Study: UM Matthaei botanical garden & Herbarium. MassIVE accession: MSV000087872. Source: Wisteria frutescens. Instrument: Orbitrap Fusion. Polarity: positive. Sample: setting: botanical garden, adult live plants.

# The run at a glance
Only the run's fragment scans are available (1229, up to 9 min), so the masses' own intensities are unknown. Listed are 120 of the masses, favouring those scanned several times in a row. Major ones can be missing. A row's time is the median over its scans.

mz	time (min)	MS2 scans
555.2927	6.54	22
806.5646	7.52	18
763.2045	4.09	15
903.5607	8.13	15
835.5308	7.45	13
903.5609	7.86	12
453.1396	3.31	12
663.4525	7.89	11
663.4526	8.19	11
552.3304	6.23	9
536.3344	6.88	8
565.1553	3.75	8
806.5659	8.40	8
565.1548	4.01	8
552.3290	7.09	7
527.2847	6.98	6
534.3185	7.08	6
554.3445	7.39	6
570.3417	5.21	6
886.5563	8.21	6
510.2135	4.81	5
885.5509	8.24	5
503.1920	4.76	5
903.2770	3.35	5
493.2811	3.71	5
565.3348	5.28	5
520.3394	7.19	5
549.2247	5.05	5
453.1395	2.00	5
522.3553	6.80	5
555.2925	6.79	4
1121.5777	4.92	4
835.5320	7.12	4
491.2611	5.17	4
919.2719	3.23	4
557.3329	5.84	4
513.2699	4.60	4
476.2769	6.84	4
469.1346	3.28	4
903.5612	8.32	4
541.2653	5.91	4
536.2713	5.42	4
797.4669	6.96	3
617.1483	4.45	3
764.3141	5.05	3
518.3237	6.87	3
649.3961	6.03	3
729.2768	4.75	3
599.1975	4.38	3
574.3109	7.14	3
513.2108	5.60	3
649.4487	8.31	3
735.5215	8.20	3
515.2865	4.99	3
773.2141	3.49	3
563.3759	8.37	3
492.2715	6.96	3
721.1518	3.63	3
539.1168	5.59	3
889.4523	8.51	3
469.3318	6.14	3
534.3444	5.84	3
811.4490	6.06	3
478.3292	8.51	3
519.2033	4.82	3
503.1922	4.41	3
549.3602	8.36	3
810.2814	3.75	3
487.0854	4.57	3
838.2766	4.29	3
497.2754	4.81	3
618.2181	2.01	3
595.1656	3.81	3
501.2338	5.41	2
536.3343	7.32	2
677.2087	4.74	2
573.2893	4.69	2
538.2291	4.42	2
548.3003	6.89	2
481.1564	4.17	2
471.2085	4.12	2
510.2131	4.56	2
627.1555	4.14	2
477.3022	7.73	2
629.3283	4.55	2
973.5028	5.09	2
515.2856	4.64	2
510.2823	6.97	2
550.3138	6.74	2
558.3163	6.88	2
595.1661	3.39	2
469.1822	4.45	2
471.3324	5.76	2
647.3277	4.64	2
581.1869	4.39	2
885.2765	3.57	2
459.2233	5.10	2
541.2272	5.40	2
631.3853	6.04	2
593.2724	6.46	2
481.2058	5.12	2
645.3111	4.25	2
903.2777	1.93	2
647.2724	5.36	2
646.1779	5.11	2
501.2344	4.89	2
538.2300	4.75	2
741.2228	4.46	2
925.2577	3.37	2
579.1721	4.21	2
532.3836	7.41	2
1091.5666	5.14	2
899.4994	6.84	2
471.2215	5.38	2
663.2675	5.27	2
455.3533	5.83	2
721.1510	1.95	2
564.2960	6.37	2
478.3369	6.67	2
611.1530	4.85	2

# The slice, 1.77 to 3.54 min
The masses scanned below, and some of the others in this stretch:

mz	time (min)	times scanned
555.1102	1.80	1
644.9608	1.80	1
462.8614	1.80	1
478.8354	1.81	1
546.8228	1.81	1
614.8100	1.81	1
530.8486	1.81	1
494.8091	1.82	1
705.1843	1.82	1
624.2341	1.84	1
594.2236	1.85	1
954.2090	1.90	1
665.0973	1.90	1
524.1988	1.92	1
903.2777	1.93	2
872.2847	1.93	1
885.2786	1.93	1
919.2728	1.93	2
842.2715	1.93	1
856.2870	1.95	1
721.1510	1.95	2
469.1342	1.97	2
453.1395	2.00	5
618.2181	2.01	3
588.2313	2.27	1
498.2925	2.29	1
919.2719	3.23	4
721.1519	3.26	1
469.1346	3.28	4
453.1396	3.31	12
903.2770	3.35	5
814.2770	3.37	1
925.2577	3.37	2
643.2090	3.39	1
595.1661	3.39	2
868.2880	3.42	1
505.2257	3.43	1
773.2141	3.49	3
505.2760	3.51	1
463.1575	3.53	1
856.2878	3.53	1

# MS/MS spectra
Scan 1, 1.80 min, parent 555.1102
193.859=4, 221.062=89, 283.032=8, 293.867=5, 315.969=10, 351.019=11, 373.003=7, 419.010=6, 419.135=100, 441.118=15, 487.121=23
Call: Best ion formula, uncertain: C25H24NaO13+. Estimated probability 0.62.
Peak formulas, by exact mass: 419.135 C21H23O9+ | 221.062 C6H14NaO7+

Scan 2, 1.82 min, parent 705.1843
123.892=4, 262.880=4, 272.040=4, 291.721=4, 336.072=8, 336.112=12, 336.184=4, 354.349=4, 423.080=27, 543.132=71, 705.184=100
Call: Ion C27H38NaO20+, likely [M+Na]+ of C27H38O20; structure open. A better scan would help confirm this. Estimated probability 0.88.
Peak formulas, by exact mass: 705.184 C27H38NaO20+ precursor | 543.132 C21H28NaO15+ | 423.080 C15H19O14+

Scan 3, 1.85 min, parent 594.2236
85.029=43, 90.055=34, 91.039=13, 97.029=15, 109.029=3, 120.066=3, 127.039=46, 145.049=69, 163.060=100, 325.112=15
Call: Composition C21H40NO18+; not identified further. Estimated probability 0.93. Class: Organooxygen compounds.
Peak formulas, by exact mass: 325.112 C12H21O10+ | 163.060 C6H11O5+ | 145.049 C6H9O4+ | 127.039 C6H7O3+ | 97.029 C5H5O2+ | 91.039 C3H7O3+ | 85.029 C4H5O2+

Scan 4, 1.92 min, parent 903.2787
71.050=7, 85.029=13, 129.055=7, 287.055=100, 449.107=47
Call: Level 2: C39H50O24 | [M+H]+ | CC1OC(OCC2OC(Oc3c(-c4ccc(O)cc4)oc4cc(OC5OC(CO)C(O)C(O)C5OC5OC(C)C(O)C(O)C5O)cc(O)c4c3=O)C(O)C(O)C2O)C(O)C(O)C1O Stereochemistry is not determined.
Peak formulas, by exact mass: 449.107 C21H21O11+ | 287.055 C15H11O6+ | 129.055 C6H9O3+ | 85.029 C4H5O2+ | 71.050 C4H7O+

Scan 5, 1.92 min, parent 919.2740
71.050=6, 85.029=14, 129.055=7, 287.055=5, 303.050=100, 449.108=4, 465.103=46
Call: Ion C39H51O25+, likely [M+H]+ of C39H50O25; structure open. Estimated probability 0.99. Class: Flavonoids.
Peak formulas, by exact mass: 465.103 C21H21O12+ | 449.108 C21H21O11+ | 303.050 C15H11O7+ | 287.055 C15H11O6+ | 129.055 C6H9O3+ | 85.029 C4H5O2+ | 71.050 C4H7O+
Candidates for C39H50O25 [M+H]+, with the chance of each: CC1OC(OCC2OC(Oc3c(-c4ccc(O)c(O)c4)oc4cc(OC5OC(CO)C(O)C(O)C5O)cc(O)c4c3=O)C(OC3OC(C)C(O)C(O)C3O)C(O)C2O)C(O)C(O)C1O 0.24 | Quercetin 3-(glucosyl-(1->4)-rhamnoside) 7-rutinoside, CC1OC(OCC2OC(Oc3cc(O)c4c(=O)c(OC5OC(C)C(OC6OC(CO)C(O)C(O)C6O)C(O)C5O)c(-c5ccc(O)c(O)c5)oc4c3)C(O)C(O)C2O)C(O)C(O)C1O 0.14 | CC1OC(OCC2OC(OC3C(Oc4c(-c5ccc(O)c(O)c5)oc5cc(OC6OC(C)C(O)C(O)C6O)cc(O)c5c4=O)OC(CO)C(O)C3O)C(O)C(O)C2O)C(O)C(O)C1O 0.06 | none of these 0.56

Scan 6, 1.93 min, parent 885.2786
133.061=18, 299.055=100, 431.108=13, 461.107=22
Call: Best ion formula, uncertain: C39H50NO22+. What was isolated is the M+1 isotope of that ion. Estimated probability 0.64.

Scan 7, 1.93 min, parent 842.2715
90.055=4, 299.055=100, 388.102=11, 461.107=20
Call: Best ion formula, uncertain: C37H48NO21+. Estimated probability 0.66.
Peak formulas, by exact mass: 461.107 C22H21O11+ | 388.102 C19H18NO8+ | 299.055 C16H11O6+

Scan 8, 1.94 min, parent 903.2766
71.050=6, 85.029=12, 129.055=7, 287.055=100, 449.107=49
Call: C39H50O24, [M+H]+, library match (level 2). SMILES C1(O)C(OCC2OC(Oc3c(-c4ccc(O)cc4)oc4cc(OC5OC(CO)C(O)C(O)C5OC5OC(C)C(O)C(O)C5O)cc(O)c4c3=O)C(O)C(O)C2O)OC(C)C(O)C1O A positional isomer or stereoisomer could give the same spectrum. Compound class: Phenylpropanoids and polyketides > Flavonoids.
Peak formulas, by exact mass: 449.107 C21H21O11+ | 287.055 C15H11O6+ | 129.055 C6H9O3+ | 85.029 C4H5O2+ | 71.050 C4H7O+

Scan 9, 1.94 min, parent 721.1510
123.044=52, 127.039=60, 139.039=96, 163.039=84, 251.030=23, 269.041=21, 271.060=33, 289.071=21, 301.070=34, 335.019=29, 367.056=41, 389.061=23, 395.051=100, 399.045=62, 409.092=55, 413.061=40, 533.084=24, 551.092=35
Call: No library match. Ranked ion formulas (unconfirmed): C37H30NaO14+ 0.10.

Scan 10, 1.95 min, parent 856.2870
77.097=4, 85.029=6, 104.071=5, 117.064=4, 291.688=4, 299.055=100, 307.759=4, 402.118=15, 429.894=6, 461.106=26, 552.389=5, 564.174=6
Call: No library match. No formula scored well. Fragments with one fitting formula: 104.071 C4H10NO2+, 85.029 C4H5O2+.

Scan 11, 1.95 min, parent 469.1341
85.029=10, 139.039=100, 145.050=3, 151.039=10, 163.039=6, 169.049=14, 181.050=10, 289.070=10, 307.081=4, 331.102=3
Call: Ion C21H25O12+, likely [M+H]+ of C21H24O12; structure open. Estimated probability 0.99.
Peak formulas, by exact mass: 289.070 C15H13O6+ | 181.050 C9H9O4+ | 169.049 C8H9O4+ | 163.039 C9H7O3+ | 151.039 C8H7O3+ | 139.039 C7H7O3+ | 85.029 C4H5O2+

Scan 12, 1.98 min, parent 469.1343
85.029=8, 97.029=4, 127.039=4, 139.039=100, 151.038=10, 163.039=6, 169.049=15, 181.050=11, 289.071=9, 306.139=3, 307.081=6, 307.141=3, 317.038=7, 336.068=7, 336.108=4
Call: Ion C21H25O12+, likely [M+H]+ of C21H24O12; structure open. Estimated probability 0.98. Class: Flavonoids.
Peak formulas, by exact mass: 307.081 C15H15O7+ | 289.071 C15H13O6+ | 181.050 C9H9O4+ | 169.049 C8H9O4+ | 163.039 C9H7O3+ | 151.038 C8H7O3+ | 139.039 C7H7O3+ | 85.029 C4H5O2+

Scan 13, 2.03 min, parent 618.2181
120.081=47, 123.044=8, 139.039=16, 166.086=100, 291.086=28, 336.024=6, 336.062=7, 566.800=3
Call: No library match. Ranked ion formulas (unconfirmed): C30H36NO13+ 0.40. Fragments with one fitting formula: 120.081 C8H10N+.

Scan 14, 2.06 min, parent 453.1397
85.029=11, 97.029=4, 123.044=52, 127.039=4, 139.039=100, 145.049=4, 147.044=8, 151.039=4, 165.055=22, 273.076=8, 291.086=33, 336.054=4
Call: [M+H]+ of C21H24O11; a weak lead is Catechin 7-O-glucopyranoside, OCC1OC(Oc2cc(O)c3c(c2)OC(c2ccc(O)c(O)c2)C(O)C3)C(O)C(O)C1O or something close to it. Estimated probability 0.52. Class: Flavonoids.
Peak formulas, by exact mass: 291.086 C15H15O6+ | 273.076 C15H13O5+ | 165.055 C9H9O3+ | 151.039 C8H7O3+ | 147.044 C9H7O2+ | 139.039 C7H7O3+ | 123.044 C7H7O2+ | 85.029 C4H5O2+
Candidates for C21H24O11 [M+H]+, with the chance of each: Catechin 7-O-glucopyranoside, OCC1OC(Oc2cc(O)c3c(c2)OC(c2ccc(O)c(O)c2)C(O)C3)C(O)C(O)C1O 0.31 | Catechin-5-O-glucoside, OCC1OC(Oc2cc(O)cc3c2CC(O)C(c2ccc(O)c(O)c2)O3)C(O)C(O)C1O 0.17 | Catechin 4'-O-glucopyranoside, OCC1OC(Oc2ccc(C3Oc4cc(O)cc(O)c4CC3O)cc2O)C(O)C(O)C1O 0.07 | Catechin 3'-glucoside, OCC1OC(Oc2cc(C3Oc4cc(O)cc(O)c4CC3O)ccc2O)C(O)C(O)C1O 0.05 | none of these 0.40

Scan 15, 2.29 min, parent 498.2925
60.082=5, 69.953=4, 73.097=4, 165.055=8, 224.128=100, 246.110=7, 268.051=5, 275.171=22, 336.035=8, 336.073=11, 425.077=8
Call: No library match. Ranked ion formulas (unconfirmed): C22H44NO11+ 0.14.

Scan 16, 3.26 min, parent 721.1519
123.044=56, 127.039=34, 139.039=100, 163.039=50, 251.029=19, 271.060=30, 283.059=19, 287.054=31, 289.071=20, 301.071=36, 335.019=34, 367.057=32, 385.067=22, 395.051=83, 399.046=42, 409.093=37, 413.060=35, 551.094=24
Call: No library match. Ranked ion formulas (unconfirmed): C22H33N4O23+ 0.09.

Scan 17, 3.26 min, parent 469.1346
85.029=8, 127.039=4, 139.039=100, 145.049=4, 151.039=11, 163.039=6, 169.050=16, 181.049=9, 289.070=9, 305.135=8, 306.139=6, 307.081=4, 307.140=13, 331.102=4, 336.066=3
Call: Ion C21H25O12+, likely [M+H]+ of C21H24O12; structure open. Estimated probability 0.97. Class: Flavonoids.
Peak formulas, by exact mass: 307.081 C15H15O7+ | 289.070 C15H13O6+ | 181.049 C9H9O4+ | 169.050 C8H9O4+ | 163.039 C9H7O3+ | 151.039 C8H7O3+ | 139.039 C7H7O3+ | 85.029 C4H5O2+

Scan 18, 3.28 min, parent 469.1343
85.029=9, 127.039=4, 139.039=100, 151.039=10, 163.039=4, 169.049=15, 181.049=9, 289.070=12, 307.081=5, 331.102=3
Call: Ion C21H25O12+, likely [M+H]+ of C21H24O12; structure open. Estimated probability 0.99.
Peak formulas, by exact mass: 307.081 C15H15O7+ | 289.070 C15H13O6+ | 181.049 C9H9O4+ | 169.049 C8H9O4+ | 163.039 C9H7O3+ | 151.039 C8H7O3+ | 139.039 C7H7O3+ | 85.029 C4H5O2+

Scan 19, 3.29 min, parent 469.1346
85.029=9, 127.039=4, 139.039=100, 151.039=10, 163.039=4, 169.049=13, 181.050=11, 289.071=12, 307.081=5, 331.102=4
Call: Ion C21H25O12+, likely [M+H]+ of C21H24O12; structure open. Estimated probability 0.99. Class: Flavonoids.
Peak formulas, by exact mass: 307.081 C15H15O7+ | 289.071 C15H13O6+ | 181.050 C9H9O4+ | 169.049 C8H9O4+ | 163.039 C9H7O3+ | 151.039 C8H7O3+ | 139.039 C7H7O3+ | 85.029 C4H5O2+

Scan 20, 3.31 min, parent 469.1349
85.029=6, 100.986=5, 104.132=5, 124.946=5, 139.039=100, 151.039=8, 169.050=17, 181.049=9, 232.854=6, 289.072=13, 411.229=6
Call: Ion C21H25O12+, likely [M+H]+ of C21H24O12; structure open. Estimated probability 0.96. Class: Flavonoids.
Peak formulas, by exact mass: 289.072 C15H13O6+ | 181.049 C9H9O4+ | 169.050 C8H9O4+ | 151.039 C8H7O3+ | 139.039 C7H7O3+ | 100.986 C3HO4+ | 85.029 C4H5O2+

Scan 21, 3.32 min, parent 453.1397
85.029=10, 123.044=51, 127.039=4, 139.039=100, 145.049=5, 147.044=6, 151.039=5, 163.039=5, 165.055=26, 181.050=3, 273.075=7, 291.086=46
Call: [M+H]+ of C21H24O11; a weak lead is Catechin 7-O-glucopyranoside, OCC1OC(Oc2cc(O)c3c(c2)OC(c2ccc(O)c(O)c2)C(O)C3)C(O)C(O)C1O or something close to it. Estimated probability 0.53.
Peak formulas, by exact mass: 291.086 C15H15O6+ | 273.075 C15H13O5+ | 165.055 C9H9O3+ | 163.039 C9H7O3+ | 151.039 C8H7O3+ | 147.044 C9H7O2+ | 145.049 C6H9O4+ | 139.039 C7H7O3+ | 127.039 C6H7O3+ | 123.044 C7H7O2+ | 85.029 C4H5O2+
Candidates for C21H24O11 [M+H]+, with the chance of each: Catechin 7-O-glucopyranoside, OCC1OC(Oc2cc(O)c3c(c2)OC(c2ccc(O)c(O)c2)C(O)C3)C(O)C(O)C1O 0.41 | Catechin-5-O-glucoside, OCC1OC(Oc2cc(O)cc3c2CC(O)C(c2ccc(O)c(O)c2)O3)C(O)C(O)C1O 0.17 | Catechin 4'-O-glucopyranoside, OCC1OC(Oc2ccc(C3Oc4cc(O)cc(O)c4CC3O)cc2O)C(O)C(O)C1O 0.07 | Catechin 3'-glucoside, OCC1OC(Oc2cc(C3Oc4cc(O)cc(O)c4CC3O)ccc2O)C(O)C(O)C1O 0.05 | none of these 0.30

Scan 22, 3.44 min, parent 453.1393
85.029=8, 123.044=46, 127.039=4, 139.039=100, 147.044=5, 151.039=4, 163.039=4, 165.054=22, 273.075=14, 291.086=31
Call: [M+H]+ of C21H24O11; a weak lead is Catechin 7-O-glucopyranoside, OCC1OC(Oc2cc(O)c3c(c2)OC(c2ccc(O)c(O)c2)C(O)C3)C(O)C(O)C1O or something close to it. Estimated probability 0.53.
Peak formulas, by exact mass: 291.086 C15H15O6+ | 273.075 C15H13O5+ | 165.054 C9H9O3+ | 151.039 C8H7O3+ | 147.044 C9H7O2+ | 139.039 C7H7O3+ | 127.039 C6H7O3+ | 123.044 C7H7O2+ | 85.029 C4H5O2+
Candidates for C21H24O11 [M+H]+, with the chance of each: Catechin 7-O-glucopyranoside, OCC1OC(Oc2cc(O)c3c(c2)OC(c2ccc(O)c(O)c2)C(O)C3)C(O)C(O)C1O 0.41 | Catechin-5-O-glucoside, OCC1OC(Oc2cc(O)cc3c2CC(O)C(c2ccc(O)c(O)c2)O3)C(O)C(O)C1O 0.17 | Catechin 4'-O-glucopyranoside, OCC1OC(Oc2ccc(C3Oc4cc(O)cc(O)c4CC3O)cc2O)C(O)C(O)C1O 0.07 | Catechin 3'-glucoside, OCC1OC(Oc2cc(C3Oc4cc(O)cc(O)c4CC3O)ccc2O)C(O)C(O)C1O 0.05 | none of these 0.30

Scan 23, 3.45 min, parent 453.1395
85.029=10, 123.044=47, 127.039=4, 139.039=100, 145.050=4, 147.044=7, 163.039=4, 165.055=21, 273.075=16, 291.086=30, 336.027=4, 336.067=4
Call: [M+H]+ of C21H24O11; a weak lead is Catechin 7-O-glucopyranoside, OCC1OC(Oc2cc(O)c3c(c2)OC(c2ccc(O)c(O)c2)C(O)C3)C(O)C(O)C1O or something close to it. Estimated probability 0.53. Class: Flavonoids.
Peak formulas, by exact mass: 291.086 C15H15O6+ | 273.075 C15H13O5+ | 165.055 C9H9O3+ | 147.044 C9H7O2+ | 139.039 C7H7O3+ | 127.039 C6H7O3+ | 123.044 C7H7O2+ | 85.029 C4H5O2+
Candidates for C21H24O11 [M+H]+, with the chance of each: Catechin 7-O-glucopyranoside, OCC1OC(Oc2cc(O)c3c(c2)OC(c2ccc(O)c(O)c2)C(O)C3)C(O)C(O)C1O 0.40 | Catechin-5-O-glucoside, OCC1OC(Oc2cc(O)cc3c2CC(O)C(c2ccc(O)c(O)c2)O3)C(O)C(O)C1O 0.17 | Catechin 4'-O-glucopyranoside, OCC1OC(Oc2ccc(C3Oc4cc(O)cc(O)c4CC3O)cc2O)C(O)C(O)C1O 0.07 | Catechin 3'-glucoside, OCC1OC(Oc2cc(C3Oc4cc(O)cc(O)c4CC3O)ccc2O)C(O)C(O)C1O 0.05 | none of these 0.31

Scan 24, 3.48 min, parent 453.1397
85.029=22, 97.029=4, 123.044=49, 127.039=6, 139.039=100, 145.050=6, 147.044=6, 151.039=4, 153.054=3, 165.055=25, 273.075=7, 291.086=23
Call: [M+H]+ of C21H24O11; a weak lead is Catechin 7-O-glucopyranoside, OCC1OC(Oc2cc(O)c3c(c2)OC(c2ccc(O)c(O)c2)C(O)C3)C(O)C(O)C1O or something close to it. Estimated probability 0.52. Class: Flavonoids.
Peak formulas, by exact mass: 291.086 C15H15O6+ | 273.075 C15H13O5+ | 165.055 C9H9O3+ | 147.044 C9H7O2+ | 145.050 C6H9O4+ | 139.039 C7H7O3+ | 127.039 C6H7O3+ | 123.044 C7H7O2+ | 97.029 C5H5O2+ | 85.029 C4H5O2+
Candidates for C21H24O11 [M+H]+, with the chance of each: Catechin 7-O-glucopyranoside, OCC1OC(Oc2cc(O)c3c(c2)OC(c2ccc(O)c(O)c2)C(O)C3)C(O)C(O)C1O 0.40 | Catechin-5-O-glucoside, OCC1OC(Oc2cc(O)cc3c2CC(O)C(c2ccc(O)c(O)c2)O3)C(O)C(O)C1O 0.17 | Catechin 4'-O-glucopyranoside, OCC1OC(Oc2ccc(C3Oc4cc(O)cc(O)c4CC3O)cc2O)C(O)C(O)C1O 0.07 | Catechin 3'-glucoside, OCC1OC(Oc2cc(C3Oc4cc(O)cc(O)c4CC3O)ccc2O)C(O)C(O)C1O 0.05 | none of these 0.31

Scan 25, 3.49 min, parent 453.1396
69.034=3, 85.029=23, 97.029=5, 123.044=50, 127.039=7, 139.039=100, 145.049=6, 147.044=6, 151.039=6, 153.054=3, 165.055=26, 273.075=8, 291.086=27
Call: [M+H]+ of C21H24O11; a weak lead is Catechin 7-O-glucopyranoside, OCC1OC(Oc2cc(O)c3c(c2)OC(c2ccc(O)c(O)c2)C(O)C3)C(O)C(O)C1O or something close to it. Estimated probability 0.53.
Peak formulas, by exact mass: 291.086 C15H15O6+ | 273.075 C15H13O5+ | 165.055 C9H9O3+ | 151.039 C8H7O3+ | 147.044 C9H7O2+ | 145.049 C6H9O4+ | 139.039 C7H7O3+ | 127.039 C6H7O3+ | 123.044 C7H7O2+ | 97.029 C5H5O2+ | 85.029 C4H5O2+
Candidates for C21H24O11 [M+H]+, with the chance of each: Catechin 7-O-glucopyranoside, OCC1OC(Oc2cc(O)c3c(c2)OC(c2ccc(O)c(O)c2)C(O)C3)C(O)C(O)C1O 0.40 | Catechin-5-O-glucoside, OCC1OC(Oc2cc(O)cc3c2CC(O)C(c2ccc(O)c(O)c2)O3)C(O)C(O)C1O 0.17 | Catechin 4'-O-glucopyranoside, OCC1OC(Oc2ccc(C3Oc4cc(O)cc(O)c4CC3O)cc2O)C(O)C(O)C1O 0.07 | Catechin 3'-glucoside, OCC1OC(Oc2cc(C3Oc4cc(O)cc(O)c4CC3O)ccc2O)C(O)C(O)C1O 0.05 | none of these 0.31

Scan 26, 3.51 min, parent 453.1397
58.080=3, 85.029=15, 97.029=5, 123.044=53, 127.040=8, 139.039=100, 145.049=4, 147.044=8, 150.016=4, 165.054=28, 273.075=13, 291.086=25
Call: [M+H]+ of C21H24O11; a weak lead is Catechin 7-O-glucopyranoside, OCC1OC(Oc2cc(O)c3c(c2)OC(c2ccc(O)c(O)c2)C(O)C3)C(O)C(O)C1O or something close to it. Estimated probability 0.52. Class: Flavonoids.
Peak formulas, by exact mass: 291.086 C15H15O6+ | 273.075 C15H13O5+ | 165.054 C9H9O3+ | 147.044 C9H7O2+ | 145.049 C6H9O4+ | 139.039 C7H7O3+ | 127.040 C6H7O3+ | 123.044 C7H7O2+ | 97.029 C5H5O2+ | 85.029 C4H5O2+
Candidates for C21H24O11 [M+H]+, with the chance of each: Catechin 7-O-glucopyranoside, OCC1OC(Oc2cc(O)c3c(c2)OC(c2ccc(O)c(O)c2)C(O)C3)C(O)C(O)C1O 0.40 | Catechin-5-O-glucoside, OCC1OC(Oc2cc(O)cc3c2CC(O)C(c2ccc(O)c(O)c2)O3)C(O)C(O)C1O 0.17 | Catechin 4'-O-glucopyranoside, OCC1OC(Oc2ccc(C3Oc4cc(O)cc(O)c4CC3O)cc2O)C(O)C(O)C1O 0.07 | Catechin 3'-glucoside, OCC1OC(Oc2cc(C3Oc4cc(O)cc(O)c4CC3O)ccc2O)C(O)C(O)C1O 0.05 | none of these 0.31

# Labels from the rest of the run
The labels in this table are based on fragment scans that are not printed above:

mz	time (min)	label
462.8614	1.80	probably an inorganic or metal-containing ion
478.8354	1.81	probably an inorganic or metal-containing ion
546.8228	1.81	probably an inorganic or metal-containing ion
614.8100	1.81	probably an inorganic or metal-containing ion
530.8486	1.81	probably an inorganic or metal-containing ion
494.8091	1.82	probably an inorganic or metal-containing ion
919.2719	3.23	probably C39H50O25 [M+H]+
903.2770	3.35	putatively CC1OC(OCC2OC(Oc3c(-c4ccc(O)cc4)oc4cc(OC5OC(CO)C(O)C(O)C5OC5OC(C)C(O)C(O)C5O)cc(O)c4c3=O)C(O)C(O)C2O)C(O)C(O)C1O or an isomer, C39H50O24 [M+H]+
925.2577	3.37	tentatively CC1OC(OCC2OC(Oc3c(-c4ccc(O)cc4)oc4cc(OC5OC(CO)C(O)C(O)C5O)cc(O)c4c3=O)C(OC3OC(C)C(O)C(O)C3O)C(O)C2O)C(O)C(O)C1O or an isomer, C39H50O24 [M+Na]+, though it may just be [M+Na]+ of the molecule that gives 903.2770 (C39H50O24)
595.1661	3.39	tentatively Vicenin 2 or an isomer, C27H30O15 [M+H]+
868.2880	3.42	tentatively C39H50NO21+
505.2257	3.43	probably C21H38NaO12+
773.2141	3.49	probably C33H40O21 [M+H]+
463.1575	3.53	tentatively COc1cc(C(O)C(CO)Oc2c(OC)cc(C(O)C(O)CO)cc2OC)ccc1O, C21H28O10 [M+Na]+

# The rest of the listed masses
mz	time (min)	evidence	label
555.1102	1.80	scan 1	tentatively C25H24NaO13+
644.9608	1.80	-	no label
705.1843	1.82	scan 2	probably C27H38O20 [M+Na]+
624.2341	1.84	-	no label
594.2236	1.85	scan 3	C21H40NO18+
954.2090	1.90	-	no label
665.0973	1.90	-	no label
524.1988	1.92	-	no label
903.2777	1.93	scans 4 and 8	putatively CC1OC(OCC2OC(Oc3c(-c4ccc(O)cc4)oc4cc(OC5OC(CO)C(O)C(O)C5OC5OC(C)C(O)C(O)C5O)cc(O)c4c3=O)C(O)C(O)C2O)C(O)C(O)C1O or an isomer, C39H50O24 [M+H]+
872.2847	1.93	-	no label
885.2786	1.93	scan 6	perhaps an isotope peak of C39H50NO22+
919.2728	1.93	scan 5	probably C39H50O25 [M+H]+
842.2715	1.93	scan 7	tentatively C37H48NO21+
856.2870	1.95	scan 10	no label
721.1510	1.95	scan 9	no label
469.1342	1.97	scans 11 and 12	probably C21H24O12 [M+H]+
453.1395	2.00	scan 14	tentatively Catechin 7-O-glucopyranoside or an isomer, C21H24O11 [M+H]+
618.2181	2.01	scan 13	no label
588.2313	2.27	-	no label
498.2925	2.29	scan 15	no label
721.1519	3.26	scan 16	no label
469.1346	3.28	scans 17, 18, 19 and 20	probably C21H24O12 [M+H]+
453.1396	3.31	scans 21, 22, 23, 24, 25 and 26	tentatively Catechin 7-O-glucopyranoside or an isomer, C21H24O11 [M+H]+
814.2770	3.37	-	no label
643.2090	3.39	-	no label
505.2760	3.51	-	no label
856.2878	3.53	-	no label